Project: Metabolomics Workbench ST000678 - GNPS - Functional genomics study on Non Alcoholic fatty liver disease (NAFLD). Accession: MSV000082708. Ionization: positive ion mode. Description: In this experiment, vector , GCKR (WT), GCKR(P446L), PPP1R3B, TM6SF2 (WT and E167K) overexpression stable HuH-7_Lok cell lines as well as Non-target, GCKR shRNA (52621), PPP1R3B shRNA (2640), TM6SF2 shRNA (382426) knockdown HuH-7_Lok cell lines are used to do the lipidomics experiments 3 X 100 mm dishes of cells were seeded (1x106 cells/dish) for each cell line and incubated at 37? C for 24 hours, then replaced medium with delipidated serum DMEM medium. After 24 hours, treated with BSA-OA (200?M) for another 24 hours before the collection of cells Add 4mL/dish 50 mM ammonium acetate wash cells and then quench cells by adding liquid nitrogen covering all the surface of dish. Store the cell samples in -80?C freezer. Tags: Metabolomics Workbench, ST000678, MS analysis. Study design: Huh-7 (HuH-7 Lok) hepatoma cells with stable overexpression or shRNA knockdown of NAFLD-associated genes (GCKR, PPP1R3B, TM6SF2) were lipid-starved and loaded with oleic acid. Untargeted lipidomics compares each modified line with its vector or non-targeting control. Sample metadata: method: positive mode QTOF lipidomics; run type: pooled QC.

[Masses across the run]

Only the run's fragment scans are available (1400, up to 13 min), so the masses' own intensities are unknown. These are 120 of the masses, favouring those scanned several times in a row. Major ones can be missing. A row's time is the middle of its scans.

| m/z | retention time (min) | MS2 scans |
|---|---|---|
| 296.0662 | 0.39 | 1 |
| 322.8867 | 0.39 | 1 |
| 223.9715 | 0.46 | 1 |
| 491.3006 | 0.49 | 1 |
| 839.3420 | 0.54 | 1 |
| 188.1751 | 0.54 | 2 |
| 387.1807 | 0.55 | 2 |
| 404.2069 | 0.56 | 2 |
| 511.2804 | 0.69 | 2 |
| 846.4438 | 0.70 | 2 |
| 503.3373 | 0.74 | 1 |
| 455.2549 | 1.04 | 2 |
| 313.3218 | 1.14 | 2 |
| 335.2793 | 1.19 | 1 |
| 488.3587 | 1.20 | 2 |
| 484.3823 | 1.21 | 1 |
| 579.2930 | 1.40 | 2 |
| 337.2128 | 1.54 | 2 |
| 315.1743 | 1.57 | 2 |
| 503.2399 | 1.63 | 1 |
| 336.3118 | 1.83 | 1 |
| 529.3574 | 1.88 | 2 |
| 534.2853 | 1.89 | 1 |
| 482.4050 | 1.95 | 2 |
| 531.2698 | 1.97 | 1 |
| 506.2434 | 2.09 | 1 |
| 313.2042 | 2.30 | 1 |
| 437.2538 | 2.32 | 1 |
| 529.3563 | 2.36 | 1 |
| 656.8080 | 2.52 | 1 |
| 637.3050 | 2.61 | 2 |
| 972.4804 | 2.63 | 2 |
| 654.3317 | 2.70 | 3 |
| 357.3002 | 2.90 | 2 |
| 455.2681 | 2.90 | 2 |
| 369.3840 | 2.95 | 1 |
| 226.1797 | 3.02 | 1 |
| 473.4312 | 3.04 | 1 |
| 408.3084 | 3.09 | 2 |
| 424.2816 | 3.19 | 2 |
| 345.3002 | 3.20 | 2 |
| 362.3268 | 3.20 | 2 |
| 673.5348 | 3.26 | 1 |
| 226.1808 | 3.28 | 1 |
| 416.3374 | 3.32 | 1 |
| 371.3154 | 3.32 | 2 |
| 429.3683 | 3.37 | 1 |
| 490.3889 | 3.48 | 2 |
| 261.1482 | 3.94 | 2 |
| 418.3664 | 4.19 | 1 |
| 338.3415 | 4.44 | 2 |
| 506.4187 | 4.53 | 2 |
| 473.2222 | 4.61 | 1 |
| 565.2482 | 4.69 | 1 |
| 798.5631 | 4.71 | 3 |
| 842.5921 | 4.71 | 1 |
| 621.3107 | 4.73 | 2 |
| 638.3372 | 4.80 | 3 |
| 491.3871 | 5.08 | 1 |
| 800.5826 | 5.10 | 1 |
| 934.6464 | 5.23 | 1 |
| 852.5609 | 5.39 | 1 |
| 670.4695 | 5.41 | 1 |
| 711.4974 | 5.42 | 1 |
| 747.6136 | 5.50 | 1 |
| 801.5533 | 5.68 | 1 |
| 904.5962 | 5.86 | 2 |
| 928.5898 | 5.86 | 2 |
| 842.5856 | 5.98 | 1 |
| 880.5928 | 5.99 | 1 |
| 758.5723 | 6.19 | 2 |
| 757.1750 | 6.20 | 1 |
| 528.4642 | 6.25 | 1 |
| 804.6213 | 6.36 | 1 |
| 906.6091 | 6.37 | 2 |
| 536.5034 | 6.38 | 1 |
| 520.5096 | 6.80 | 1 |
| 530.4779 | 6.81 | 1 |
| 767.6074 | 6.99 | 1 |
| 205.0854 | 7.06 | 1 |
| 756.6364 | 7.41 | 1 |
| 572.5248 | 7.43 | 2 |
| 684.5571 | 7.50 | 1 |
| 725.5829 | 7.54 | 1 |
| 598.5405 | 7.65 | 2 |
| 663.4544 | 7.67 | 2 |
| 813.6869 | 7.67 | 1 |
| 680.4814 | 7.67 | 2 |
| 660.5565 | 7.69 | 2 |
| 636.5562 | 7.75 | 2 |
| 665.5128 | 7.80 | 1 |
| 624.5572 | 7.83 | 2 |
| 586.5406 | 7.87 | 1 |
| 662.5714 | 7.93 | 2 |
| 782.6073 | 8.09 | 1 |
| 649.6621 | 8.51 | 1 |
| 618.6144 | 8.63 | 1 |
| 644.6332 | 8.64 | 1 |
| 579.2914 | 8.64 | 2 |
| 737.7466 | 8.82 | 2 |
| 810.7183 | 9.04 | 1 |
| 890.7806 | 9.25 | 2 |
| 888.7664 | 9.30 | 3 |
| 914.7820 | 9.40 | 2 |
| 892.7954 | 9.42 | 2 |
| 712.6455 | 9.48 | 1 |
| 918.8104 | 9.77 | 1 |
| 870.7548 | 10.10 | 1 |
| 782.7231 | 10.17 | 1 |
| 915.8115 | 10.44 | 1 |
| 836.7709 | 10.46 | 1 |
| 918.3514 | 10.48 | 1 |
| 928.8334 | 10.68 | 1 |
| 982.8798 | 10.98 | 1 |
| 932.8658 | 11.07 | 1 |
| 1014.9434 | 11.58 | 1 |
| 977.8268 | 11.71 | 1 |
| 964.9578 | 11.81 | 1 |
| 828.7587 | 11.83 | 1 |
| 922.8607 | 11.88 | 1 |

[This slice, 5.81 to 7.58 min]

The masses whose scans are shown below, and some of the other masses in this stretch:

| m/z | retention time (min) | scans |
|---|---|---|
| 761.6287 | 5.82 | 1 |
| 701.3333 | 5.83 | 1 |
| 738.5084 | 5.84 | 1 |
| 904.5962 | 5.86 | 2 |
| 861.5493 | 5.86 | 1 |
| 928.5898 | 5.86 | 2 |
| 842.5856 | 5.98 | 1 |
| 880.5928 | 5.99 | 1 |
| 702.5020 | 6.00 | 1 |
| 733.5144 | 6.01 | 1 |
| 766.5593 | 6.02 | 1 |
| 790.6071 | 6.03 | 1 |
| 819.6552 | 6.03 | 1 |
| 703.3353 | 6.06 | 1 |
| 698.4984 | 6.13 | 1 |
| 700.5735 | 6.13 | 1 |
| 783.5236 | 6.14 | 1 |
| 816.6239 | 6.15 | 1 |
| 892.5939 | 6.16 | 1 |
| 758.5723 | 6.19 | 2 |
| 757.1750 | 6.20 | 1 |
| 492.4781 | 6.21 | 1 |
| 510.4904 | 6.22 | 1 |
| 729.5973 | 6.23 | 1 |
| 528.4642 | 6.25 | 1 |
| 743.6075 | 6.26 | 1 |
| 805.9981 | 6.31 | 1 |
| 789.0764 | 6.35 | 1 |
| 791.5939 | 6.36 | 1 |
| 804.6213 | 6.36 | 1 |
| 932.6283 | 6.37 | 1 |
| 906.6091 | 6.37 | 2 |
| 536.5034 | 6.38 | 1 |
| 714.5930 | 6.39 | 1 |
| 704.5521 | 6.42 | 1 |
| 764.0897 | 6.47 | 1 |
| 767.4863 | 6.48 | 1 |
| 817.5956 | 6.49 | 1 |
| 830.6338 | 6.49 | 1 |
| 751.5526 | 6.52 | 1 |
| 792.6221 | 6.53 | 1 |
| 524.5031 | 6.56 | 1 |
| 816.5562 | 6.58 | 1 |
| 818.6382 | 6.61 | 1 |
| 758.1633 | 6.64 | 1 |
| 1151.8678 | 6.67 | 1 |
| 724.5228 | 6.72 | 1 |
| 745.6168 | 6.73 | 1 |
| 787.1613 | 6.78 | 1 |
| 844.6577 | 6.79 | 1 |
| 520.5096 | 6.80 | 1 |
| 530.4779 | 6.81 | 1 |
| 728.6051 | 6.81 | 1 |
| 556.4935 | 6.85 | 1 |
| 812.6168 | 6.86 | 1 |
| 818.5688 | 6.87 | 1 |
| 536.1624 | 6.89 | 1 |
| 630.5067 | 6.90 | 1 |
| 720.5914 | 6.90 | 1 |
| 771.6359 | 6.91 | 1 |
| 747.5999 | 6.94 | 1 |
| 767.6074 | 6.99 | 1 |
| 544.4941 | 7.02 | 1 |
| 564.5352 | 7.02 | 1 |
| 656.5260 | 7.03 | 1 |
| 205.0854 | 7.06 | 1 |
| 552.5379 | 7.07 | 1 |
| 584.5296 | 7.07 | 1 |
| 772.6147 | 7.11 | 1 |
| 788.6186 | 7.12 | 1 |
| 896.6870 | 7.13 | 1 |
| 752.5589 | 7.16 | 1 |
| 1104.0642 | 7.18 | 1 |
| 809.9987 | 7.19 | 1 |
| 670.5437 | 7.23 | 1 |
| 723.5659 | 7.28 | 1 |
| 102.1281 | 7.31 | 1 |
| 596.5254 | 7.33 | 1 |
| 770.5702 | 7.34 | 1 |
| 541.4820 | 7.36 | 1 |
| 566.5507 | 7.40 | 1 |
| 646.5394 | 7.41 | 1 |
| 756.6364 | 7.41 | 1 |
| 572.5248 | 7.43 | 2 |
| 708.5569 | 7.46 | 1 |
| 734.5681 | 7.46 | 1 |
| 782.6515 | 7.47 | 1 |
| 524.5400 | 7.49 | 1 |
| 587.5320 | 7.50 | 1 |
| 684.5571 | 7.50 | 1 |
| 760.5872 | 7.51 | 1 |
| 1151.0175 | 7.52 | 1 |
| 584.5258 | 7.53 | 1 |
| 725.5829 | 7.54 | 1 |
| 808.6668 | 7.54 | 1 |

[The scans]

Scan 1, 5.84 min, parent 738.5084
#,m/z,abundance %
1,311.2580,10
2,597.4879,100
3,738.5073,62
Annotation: Ion formula C41H73NO8P+; adduct and structure open. Class: Glycerophospholipids.
Annotated peaks: 311.2580 = C19H35O3+; 597.4879 = C39H65O4+ (C2H8NO4P lost); 738.5073 = C41H73NO8P+ (precursor)

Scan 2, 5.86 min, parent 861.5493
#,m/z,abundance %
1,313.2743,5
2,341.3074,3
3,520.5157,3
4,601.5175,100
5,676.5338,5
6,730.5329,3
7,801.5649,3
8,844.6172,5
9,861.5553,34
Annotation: Ion C45H82O13P+, likely [M+H]+ of C45H81O13P; structure open. Class: Glycerophospholipids.
Annotated peaks: 313.2743 = C19H37O3+; 601.5175 = C39H69O4+; 861.5553 = C45H82O13P+ (precursor)

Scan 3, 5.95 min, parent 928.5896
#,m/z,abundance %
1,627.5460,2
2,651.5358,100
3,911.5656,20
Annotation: PI 40:6, C49H83O13P, [M+NH4]+; phosphatidylinositol by its class-specific fragments. Sum composition; the individual chains are not resolved.
Annotated peaks: 911.5656 = C49H84O13P+ (NH3 lost)

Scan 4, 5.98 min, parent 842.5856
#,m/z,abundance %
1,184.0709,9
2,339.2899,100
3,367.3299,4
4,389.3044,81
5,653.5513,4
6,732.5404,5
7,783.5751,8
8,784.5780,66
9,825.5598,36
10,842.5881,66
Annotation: Best ion formula, uncertain: C46H85NO10P+.
Annotated peaks: 339.2899 = C21H39O3+; 389.3044 = C25H41O3+; 825.5598 = C46H82O10P+ (NH3 lost); 842.5881 = C46H85NO10P+ (precursor)

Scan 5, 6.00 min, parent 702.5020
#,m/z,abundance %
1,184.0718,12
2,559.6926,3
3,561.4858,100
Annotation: Ion formula C38H73NO8P+; adduct and structure open. Class: Glycerophospholipids.
Annotated peaks: 561.4858 = C36H65O4+ (C2H8NO4P lost)

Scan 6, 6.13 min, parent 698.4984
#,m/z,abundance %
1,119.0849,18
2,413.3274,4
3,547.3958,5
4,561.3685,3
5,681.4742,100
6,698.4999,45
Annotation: Best ion formula, uncertain: C42H68NO7+.
Annotated peaks: 119.0849 = C9H11+; 681.4742 = C42H65O7+ (NH3 lost); 698.4999 = C42H68NO7+ (precursor)
Chance of each structure for C42H64O7 [M+NH4]+: CCCCCCCCCCCCCCCCCC(=O)OCC(O)C1OC(c2ccc(C)c(C)c2)OC2COC(c3ccc(C)c(C)c3)OC21 (14%); something else (86%)

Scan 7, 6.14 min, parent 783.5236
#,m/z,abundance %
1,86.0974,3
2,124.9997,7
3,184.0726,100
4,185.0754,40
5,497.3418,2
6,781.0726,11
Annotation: Probably PC 34:6;O, C42H72NO9P, as [M+NH4]+.
Annotated peaks: 124.9997 = C2H6O4P+; 184.0726 = C5H15NO4P+

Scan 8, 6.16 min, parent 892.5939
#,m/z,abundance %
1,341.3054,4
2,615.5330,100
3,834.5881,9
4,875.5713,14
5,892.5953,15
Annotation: Fragments are those of a phosphatidylinositol. Mass fits PI 37:3, C46H83O13P, as [M+NH4]+.
Annotated peaks: 615.5330 = C40H71O4+; 834.5881 = C44H85NO11P+ (C2H2O2 lost); 892.5953 = C46H87NO13P+ (precursor)

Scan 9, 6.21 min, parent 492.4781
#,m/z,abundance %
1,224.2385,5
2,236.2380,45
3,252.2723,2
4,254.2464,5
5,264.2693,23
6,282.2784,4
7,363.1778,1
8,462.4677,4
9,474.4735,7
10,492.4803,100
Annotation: Ion formula C32H62NO2+; adduct and structure open. Class: Sphingolipids.
Annotated peaks: 224.2385 = C15H30N+; 236.2380 = C16H30N+; 254.2464 = C16H32NO+; 264.2693 = C18H34N+; 282.2784 = C18H36NO+; 462.4677 = C31H60NO+ (CH2O lost); 492.4803 = C32H62NO2+ (precursor)

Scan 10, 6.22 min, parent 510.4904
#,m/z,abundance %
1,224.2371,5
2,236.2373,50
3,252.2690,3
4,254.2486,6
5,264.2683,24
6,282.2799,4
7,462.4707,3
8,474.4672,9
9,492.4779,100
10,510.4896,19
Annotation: Tentatively the lipid Cer 32:1;O2 (C32H63NO3, [M+H]+).
Annotated peaks: 224.2371 = C15H30N+; 236.2373 = C16H30N+; 254.2486 = C16H32NO+; 264.2683 = C18H34N+; 474.4672 = C32H60NO+ (2 H2O lost); 492.4779 = C32H62NO2+ (H2O lost); 510.4896 = C32H64NO3+ (precursor)

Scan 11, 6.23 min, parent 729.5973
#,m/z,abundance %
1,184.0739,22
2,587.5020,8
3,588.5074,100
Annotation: Candidate ion formulas, none certain: C41H81N2O8+ 0.12.

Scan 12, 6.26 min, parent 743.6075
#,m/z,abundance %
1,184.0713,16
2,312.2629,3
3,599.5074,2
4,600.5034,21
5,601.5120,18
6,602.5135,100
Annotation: Probably SM 37:2;O2, C42H83N2O6P, as [M+H]+. A better scan would help confirm this.

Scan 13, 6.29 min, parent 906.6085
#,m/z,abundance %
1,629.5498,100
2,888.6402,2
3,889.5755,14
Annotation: [M+NH4]+ of PI 38:3, C47H85O13P (rule-based lipid annotation). Only the total of carbons and double bonds is known.
Annotated peaks: 629.5498 = C41H73O4+; 889.5755 = C47H86O13P+ (NH3 lost)

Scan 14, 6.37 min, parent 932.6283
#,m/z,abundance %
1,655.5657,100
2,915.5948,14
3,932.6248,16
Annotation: Ion C49H91NO13P+, likely [M+NH4]+ of C49H87O13P; structure open. Class: Glycerophospholipids.
Annotated peaks: 655.5657 = C43H75O4+; 915.5948 = C49H88O13P+ (NH3 lost); 932.6248 = C49H91NO13P+ (precursor)

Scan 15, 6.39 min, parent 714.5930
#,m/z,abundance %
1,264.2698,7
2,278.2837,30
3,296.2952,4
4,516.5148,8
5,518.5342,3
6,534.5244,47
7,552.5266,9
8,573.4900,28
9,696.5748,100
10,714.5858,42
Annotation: Tentatively the lipid HexCer 35:1;O2 (C41H79NO8, [M+H]+).
Annotated peaks: 264.2698 = C18H34N+; 278.2837 = C19H36N+; 516.5148 = C35H66NO+ (C6H14O7 lost); 534.5244 = C35H68NO2+ (C6H12O6 lost); 696.5748 = C41H78NO7+ (H2O lost); 714.5858 = C41H80NO8+ (precursor)

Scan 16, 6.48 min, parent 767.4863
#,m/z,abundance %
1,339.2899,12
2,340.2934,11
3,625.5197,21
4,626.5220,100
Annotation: Best ion formula, uncertain: C42H72O10P+.
Annotated peaks: 339.2899 = C21H39O3+; 625.5197 = C41H69O4+ (CH3O6P lost)

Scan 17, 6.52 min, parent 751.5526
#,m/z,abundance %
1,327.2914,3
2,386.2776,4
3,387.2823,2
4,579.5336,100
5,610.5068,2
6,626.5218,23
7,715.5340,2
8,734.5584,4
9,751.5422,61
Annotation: Best ion formula, uncertain: C40H80O10P+.
Annotated peaks: 579.5336 = C37H71O4+ (C3H9O6P lost); 751.5422 = C40H80O10P+ (precursor)

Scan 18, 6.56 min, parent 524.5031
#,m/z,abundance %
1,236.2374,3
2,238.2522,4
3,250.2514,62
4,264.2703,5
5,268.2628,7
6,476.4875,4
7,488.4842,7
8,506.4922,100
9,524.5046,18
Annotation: Tentatively the lipid Cer 33:1;O2 (C33H65NO3, [M+H]+).
Annotated peaks: 238.2522 = C16H32N+; 268.2628 = C17H34NO+; 488.4842 = C33H62NO+ (2 H2O lost); 506.4922 = C33H64NO2+ (H2O lost); 524.5046 = C33H66NO3+ (precursor)

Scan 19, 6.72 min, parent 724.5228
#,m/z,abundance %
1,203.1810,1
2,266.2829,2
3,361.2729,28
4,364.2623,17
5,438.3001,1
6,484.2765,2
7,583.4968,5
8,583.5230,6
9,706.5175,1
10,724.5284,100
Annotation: Best ion formula, uncertain: C39H76NNaO7P+.
Annotated peaks: 266.2829 = C18H36N+; 438.3001 = C21H45NO6P+; 583.5230 = C36H72O3P+ (C3H4NNaO4 lost); 706.5175 = C39H74NNaO6P+ (H2O lost); 724.5284 = C39H76NNaO7P+ (precursor)

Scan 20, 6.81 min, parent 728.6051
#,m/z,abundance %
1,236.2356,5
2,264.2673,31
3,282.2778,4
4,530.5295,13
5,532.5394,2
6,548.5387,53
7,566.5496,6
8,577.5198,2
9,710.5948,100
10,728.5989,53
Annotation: Level 3: HexCer 18:1;O2/18:0 | C42H81NO8 | [M+H]+. Double-bond positions are not determined.
Annotated peaks: 264.2673 = C18H34N+; 530.5295 = C36H68NO+ (C6H14O7 lost); 548.5387 = C36H70NO2+ (C6H12O6 lost); 566.5496 = C36H72NO3+ (C6H10O5 lost); 710.5948 = C42H80NO7+ (H2O lost); 728.5989 = C42H82NO8+ (precursor)

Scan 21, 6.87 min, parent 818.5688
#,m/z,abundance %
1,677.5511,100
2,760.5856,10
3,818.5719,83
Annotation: Ion formula C47H81NO8P+; adduct and structure open. Class: Glycerophospholipids.
Annotated peaks: 677.5511 = C45H73O4+ (C2H8NO4P lost); 818.5719 = C47H81NO8P+ (precursor)

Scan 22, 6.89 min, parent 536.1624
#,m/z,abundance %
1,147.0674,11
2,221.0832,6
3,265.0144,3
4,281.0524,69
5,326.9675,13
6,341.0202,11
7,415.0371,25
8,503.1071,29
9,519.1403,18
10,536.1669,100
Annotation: Reads as siloxane background ion.

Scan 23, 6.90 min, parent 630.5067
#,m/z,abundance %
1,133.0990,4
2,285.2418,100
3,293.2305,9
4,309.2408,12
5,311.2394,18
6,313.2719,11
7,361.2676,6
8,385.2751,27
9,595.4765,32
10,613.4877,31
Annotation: Fragments are those of a diacylglycerol. Mass fits DG 14:0_22:6, C39H64O5, as [M+NH4]+. Chain lengths come from the fragments; sn-positions and double-bond positions are open.
Annotated peaks: 285.2418 = C17H33O3+; 309.2408 = C19H33O3+; 385.2751 = C25H37O3+

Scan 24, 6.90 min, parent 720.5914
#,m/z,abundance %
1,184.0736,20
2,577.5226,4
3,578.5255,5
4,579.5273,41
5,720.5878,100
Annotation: Best ion formula, uncertain: C40H83NO7P+. Class: Glycerophospholipids.
Annotated peaks: 184.0736 = C5H15NO4P+; 578.5255 = C33H73NO4P+ (C7H10O3 lost); 720.5878 = C40H83NO7P+ (precursor)

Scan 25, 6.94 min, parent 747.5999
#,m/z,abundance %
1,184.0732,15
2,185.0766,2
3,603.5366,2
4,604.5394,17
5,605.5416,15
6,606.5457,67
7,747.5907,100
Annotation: Candidate ion formulas, none certain: C41H84N2O7P+ 0.43.

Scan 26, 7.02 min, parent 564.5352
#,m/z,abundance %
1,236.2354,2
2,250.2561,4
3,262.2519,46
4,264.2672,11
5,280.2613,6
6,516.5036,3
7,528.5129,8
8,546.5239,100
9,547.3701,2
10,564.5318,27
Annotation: Tentatively the lipid Cer 36:2;O2 (C36H69NO3, [M+H]+).
Annotated peaks: 262.2519 = C18H32N+; 264.2672 = C18H34N+; 528.5129 = C36H66NO+ (2 H2O lost); 546.5239 = C36H68NO2+ (H2O lost); 564.5318 = C36H70NO3+ (precursor)

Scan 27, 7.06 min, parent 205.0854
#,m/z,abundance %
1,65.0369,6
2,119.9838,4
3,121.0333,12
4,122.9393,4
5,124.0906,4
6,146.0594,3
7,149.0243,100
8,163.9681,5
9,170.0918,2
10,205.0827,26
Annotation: Ion formula C12H13O3+; adduct and structure open. A better scan would help confirm this.

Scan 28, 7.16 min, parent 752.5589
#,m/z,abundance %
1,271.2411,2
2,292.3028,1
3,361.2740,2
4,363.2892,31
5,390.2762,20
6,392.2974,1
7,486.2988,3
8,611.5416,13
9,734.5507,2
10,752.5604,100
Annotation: Ion C43H79NO7P+, likely [M+H]+ of C43H78NO7P; structure open. Class: Glycerophospholipids.
Annotated peaks: 271.2411 = C20H31+; 361.2740 = C23H37O3+; 363.2892 = C23H39O3+; 390.2762 = C20H41NO4P+; 486.2988 = C25H45NO6P+; 611.5416 = C41H71O3+ (C2H8NO4P lost); 734.5507 = C43H77NO6P+ (H2O lost); 752.5604 = C43H79NO7P+ (precursor)

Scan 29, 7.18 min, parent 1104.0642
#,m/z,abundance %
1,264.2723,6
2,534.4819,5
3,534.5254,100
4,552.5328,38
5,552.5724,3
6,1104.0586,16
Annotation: Ion formula C70H139N2O6+; adduct and structure open. Another ion of the same compound would help confirm this. Much of the strong signal is not assigned to this ion.

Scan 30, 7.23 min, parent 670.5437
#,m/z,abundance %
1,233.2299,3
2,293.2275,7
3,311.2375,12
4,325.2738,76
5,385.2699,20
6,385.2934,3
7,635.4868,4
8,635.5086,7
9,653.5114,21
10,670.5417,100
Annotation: Best ion formula, uncertain: C42H72NO5+. A better scan would help confirm this.
Annotated peaks: 293.2275 = C22H29+; 311.2375 = C22H31O+; 325.2738 = C20H37O3+; 385.2934 = C22H41O5+; 653.5114 = C42H69O5+ (NH3 lost); 670.5417 = C42H72NO5+ (precursor)

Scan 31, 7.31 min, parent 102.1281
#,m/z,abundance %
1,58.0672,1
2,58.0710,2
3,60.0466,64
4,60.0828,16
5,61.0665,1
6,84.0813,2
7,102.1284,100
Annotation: Best ion formula, uncertain: C6H16N+.

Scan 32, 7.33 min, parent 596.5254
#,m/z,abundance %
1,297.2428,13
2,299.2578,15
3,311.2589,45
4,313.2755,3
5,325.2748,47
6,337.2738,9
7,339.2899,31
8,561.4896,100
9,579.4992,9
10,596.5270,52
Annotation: diacylglycerol; DG 33:2; C36H66O5; [M+NH4]+. Sum composition; the individual chains are not resolved.
Annotated peaks: 297.2428 = C18H33O3+; 299.2578 = C18H35O3+; 311.2589 = C19H35O3+; 325.2748 = C20H37O3+; 337.2738 = C21H37O3+; 339.2899 = C21H39O3+; 561.4896 = C36H65O4+ (H2O + NH3 lost); 579.4992 = C36H67O5+ (NH3 lost); 596.5270 = C36H70NO5+ (precursor)

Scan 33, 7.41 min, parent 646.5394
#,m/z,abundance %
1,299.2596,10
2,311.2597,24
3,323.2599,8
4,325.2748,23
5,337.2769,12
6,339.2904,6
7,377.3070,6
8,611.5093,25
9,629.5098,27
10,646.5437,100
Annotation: Best ion formula, uncertain: C40H72NO5+. Class: Glycerolipids.
Annotated peaks: 299.2596 = C18H35O3+; 311.2597 = C19H35O3+; 323.2599 = C23H33N+•; 325.2748 = C20H37O3+; 337.2769 = C24H35N+•; 339.2904 = C21H39O3+; 377.3070 = C24H41O3+; 646.5437 = C40H72NO5+ (precursor)

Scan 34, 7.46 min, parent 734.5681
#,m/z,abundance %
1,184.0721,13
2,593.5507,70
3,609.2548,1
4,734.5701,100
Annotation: Ion formula C40H81NO8P+; adduct and structure open. Class: Glycerophospholipids.
Annotated peaks: 593.5507 = C38H73O4+ (C2H8NO4P lost); 734.5701 = C40H81NO8P+ (precursor)

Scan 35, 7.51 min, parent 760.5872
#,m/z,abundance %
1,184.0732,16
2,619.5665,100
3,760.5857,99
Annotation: Ion formula C42H83NO8P+; adduct and structure open. Class: Glycerophospholipids.
Annotated peaks: 184.0732 = C5H15NO4P+; 619.5665 = C40H75O4+ (C2H8NO4P lost); 760.5857 = C42H83NO8P+ (precursor)

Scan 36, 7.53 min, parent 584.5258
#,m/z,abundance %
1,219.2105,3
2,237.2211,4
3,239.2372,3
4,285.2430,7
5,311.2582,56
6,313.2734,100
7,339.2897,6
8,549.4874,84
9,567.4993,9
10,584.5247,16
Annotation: Lipid: DG 16:0_16:1 (C35H66O5, [M+NH4]+). Chain lengths come from the fragments; sn-positions and double-bond positions are open.
Annotated peaks: 285.2430 = C17H33O3+; 311.2582 = C19H35O3+; 313.2734 = C19H37O3+; 339.2897 = C21H39O3+; 549.4874 = C35H65O4+ (H2O + NH3 lost); 567.4993 = C35H67O5+ (NH3 lost); 584.5247 = C35H70NO5+ (precursor)

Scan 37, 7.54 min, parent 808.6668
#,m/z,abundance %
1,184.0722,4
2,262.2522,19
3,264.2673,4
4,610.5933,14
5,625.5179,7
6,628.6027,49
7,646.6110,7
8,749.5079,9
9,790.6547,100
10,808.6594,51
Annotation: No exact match. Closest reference: HexCer 42:2;O2 ([M+H]+ 810.6817), shifted by -2.0157 (-H2). Ion C48H90NO8+, neutral C48H89NO8. The scaffold is a hypothesis.
Annotated peaks: 262.2522 = C18H32N+; 610.5933 = C42H76NO+ (C6H14O7 lost); 628.6027 = C42H78NO2+ (C6H12O6 lost); 790.6547 = C48H88NO7+ (H2O lost); 808.6594 = C48H90NO8+ (precursor)

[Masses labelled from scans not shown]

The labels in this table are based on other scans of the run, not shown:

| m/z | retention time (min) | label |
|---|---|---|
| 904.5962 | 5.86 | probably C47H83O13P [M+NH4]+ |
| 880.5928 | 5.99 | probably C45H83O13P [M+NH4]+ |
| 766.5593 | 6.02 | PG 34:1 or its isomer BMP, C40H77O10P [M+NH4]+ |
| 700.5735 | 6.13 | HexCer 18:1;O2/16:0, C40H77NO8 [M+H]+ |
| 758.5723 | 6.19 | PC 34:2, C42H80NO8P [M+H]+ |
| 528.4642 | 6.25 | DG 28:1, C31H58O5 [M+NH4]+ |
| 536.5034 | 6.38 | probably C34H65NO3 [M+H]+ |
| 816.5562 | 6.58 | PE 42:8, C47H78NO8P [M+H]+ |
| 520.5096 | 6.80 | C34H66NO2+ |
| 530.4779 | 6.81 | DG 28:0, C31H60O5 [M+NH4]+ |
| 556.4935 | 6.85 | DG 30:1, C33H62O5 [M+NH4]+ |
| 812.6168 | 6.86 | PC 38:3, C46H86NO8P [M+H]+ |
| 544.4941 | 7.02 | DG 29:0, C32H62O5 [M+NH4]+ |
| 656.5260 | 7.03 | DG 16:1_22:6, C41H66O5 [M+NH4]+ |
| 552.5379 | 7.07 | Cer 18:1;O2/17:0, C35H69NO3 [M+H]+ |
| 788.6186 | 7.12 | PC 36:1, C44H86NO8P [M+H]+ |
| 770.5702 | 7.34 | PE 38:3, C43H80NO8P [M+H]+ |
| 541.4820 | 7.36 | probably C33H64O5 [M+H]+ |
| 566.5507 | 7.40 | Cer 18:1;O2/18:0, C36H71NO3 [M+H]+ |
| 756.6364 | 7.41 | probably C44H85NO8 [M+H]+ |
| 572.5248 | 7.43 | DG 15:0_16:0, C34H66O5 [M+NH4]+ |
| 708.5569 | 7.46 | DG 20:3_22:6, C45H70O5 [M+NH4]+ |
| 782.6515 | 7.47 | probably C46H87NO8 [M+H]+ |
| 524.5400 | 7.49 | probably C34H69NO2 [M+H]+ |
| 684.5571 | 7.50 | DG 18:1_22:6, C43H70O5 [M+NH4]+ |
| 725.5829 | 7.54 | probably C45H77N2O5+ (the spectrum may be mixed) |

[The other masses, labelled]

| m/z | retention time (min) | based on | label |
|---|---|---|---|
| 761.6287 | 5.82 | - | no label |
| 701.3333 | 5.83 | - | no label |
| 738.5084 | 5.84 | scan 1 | C41H73NO8P+ |
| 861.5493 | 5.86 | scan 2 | probably C45H81O13P [M+H]+ |
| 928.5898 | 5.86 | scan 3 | PI 40:6, C49H83O13P [M+NH4]+ |
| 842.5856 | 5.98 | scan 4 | tentatively C46H85NO10P+ |
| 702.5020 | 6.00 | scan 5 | C38H73NO8P+ |
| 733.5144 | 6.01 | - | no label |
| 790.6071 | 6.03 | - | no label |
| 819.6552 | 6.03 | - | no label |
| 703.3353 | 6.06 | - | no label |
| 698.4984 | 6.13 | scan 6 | tentatively C42H68NO7+ |
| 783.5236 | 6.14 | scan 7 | likely PC 34:6;O, C42H72NO9P [M+NH4]+ |
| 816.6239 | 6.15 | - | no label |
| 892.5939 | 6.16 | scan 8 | PI 37:3, C46H83O13P [M+NH4]+ |
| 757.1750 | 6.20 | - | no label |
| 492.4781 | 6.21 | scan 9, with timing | probably [M+H-H2O]+ of the molecule that gives 510.4904 (tentatively Cer 32:1;O2) |
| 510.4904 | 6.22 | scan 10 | tentatively Cer 32:1;O2, C32H63NO3 [M+H]+ |
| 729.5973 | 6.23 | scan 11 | no label |
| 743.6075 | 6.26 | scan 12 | likely SM 37:2;O2, C42H83N2O6P [M+H]+ |
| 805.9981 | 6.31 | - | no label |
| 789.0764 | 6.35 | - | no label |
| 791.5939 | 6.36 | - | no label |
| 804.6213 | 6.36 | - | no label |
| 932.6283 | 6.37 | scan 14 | probably C49H87O13P [M+NH4]+ |
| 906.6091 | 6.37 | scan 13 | PI 38:3, C47H85O13P [M+NH4]+ |
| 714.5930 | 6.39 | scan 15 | tentatively HexCer 35:1;O2, C41H79NO8 [M+H]+ |
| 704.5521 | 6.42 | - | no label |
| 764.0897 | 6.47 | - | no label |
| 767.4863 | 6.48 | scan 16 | tentatively C42H72O10P+ |
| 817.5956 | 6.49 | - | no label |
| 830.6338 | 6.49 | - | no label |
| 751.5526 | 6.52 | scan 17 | tentatively C40H80O10P+ |
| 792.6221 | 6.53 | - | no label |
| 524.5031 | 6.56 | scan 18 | tentatively Cer 33:1;O2, C33H65NO3 [M+H]+ |
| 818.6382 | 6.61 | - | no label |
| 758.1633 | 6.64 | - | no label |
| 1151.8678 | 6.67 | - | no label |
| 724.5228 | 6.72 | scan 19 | tentatively C39H76NNaO7P+ |
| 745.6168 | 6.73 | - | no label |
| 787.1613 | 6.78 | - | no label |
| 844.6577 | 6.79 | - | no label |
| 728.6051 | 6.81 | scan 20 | HexCer 18:1;O2/18:0, C42H81NO8 [M+H]+ |
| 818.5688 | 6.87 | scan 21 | C47H81NO8P+ |
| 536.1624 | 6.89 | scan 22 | probably a siloxane background ion |
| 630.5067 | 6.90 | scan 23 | DG 14:0_22:6, C39H64O5 [M+NH4]+ |
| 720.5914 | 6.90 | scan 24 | tentatively C40H83NO7P+ |
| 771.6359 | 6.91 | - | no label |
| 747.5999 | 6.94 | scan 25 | no label |
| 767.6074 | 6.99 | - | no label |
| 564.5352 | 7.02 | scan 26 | tentatively Cer 36:2;O2, C36H69NO3 [M+H]+ |
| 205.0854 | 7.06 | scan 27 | probably C12H13O3+ |
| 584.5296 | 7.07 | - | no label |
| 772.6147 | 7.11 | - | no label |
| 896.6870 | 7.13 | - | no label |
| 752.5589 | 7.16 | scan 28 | probably C43H78NO7P [M+H]+ |
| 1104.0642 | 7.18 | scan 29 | probably C70H139N2O6+ (the spectrum may be mixed) |
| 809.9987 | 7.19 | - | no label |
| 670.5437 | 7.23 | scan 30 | tentatively C42H72NO5+ |
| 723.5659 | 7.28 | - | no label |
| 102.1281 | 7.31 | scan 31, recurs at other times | tentatively C6H16N+ (perhaps background, or a peak's tail) |
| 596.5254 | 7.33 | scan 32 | DG 33:2, C36H66O5 [M+NH4]+ |
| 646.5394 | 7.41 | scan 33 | tentatively C40H72NO5+ |
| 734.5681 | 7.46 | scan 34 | C40H81NO8P+ |
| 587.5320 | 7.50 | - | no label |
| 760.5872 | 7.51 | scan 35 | C42H83NO8P+ |
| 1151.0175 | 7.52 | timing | probably [2M+NH4]+ of the molecule that gives 584.5258 (DG 16:0_16:1) |
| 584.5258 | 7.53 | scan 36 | DG 16:0_16:1, C35H66O5 [M+NH4]+ |
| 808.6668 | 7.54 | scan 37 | probably C48H89NO8 [M+H]+ |

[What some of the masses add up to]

- At 6.22 min, 2 masses probably come from one molecule, tentatively Cer 32:1;O2 (C32H63NO3): 510.4904 [M+H]+ and 492.4781 [M+H-H2O]+.
- At 7.53 min, 2 masses probably come from one molecule, DG 16:0_16:1 (C35H66O5): 584.5258 [M+NH4]+ and 1151.0175 [2M+NH4]+.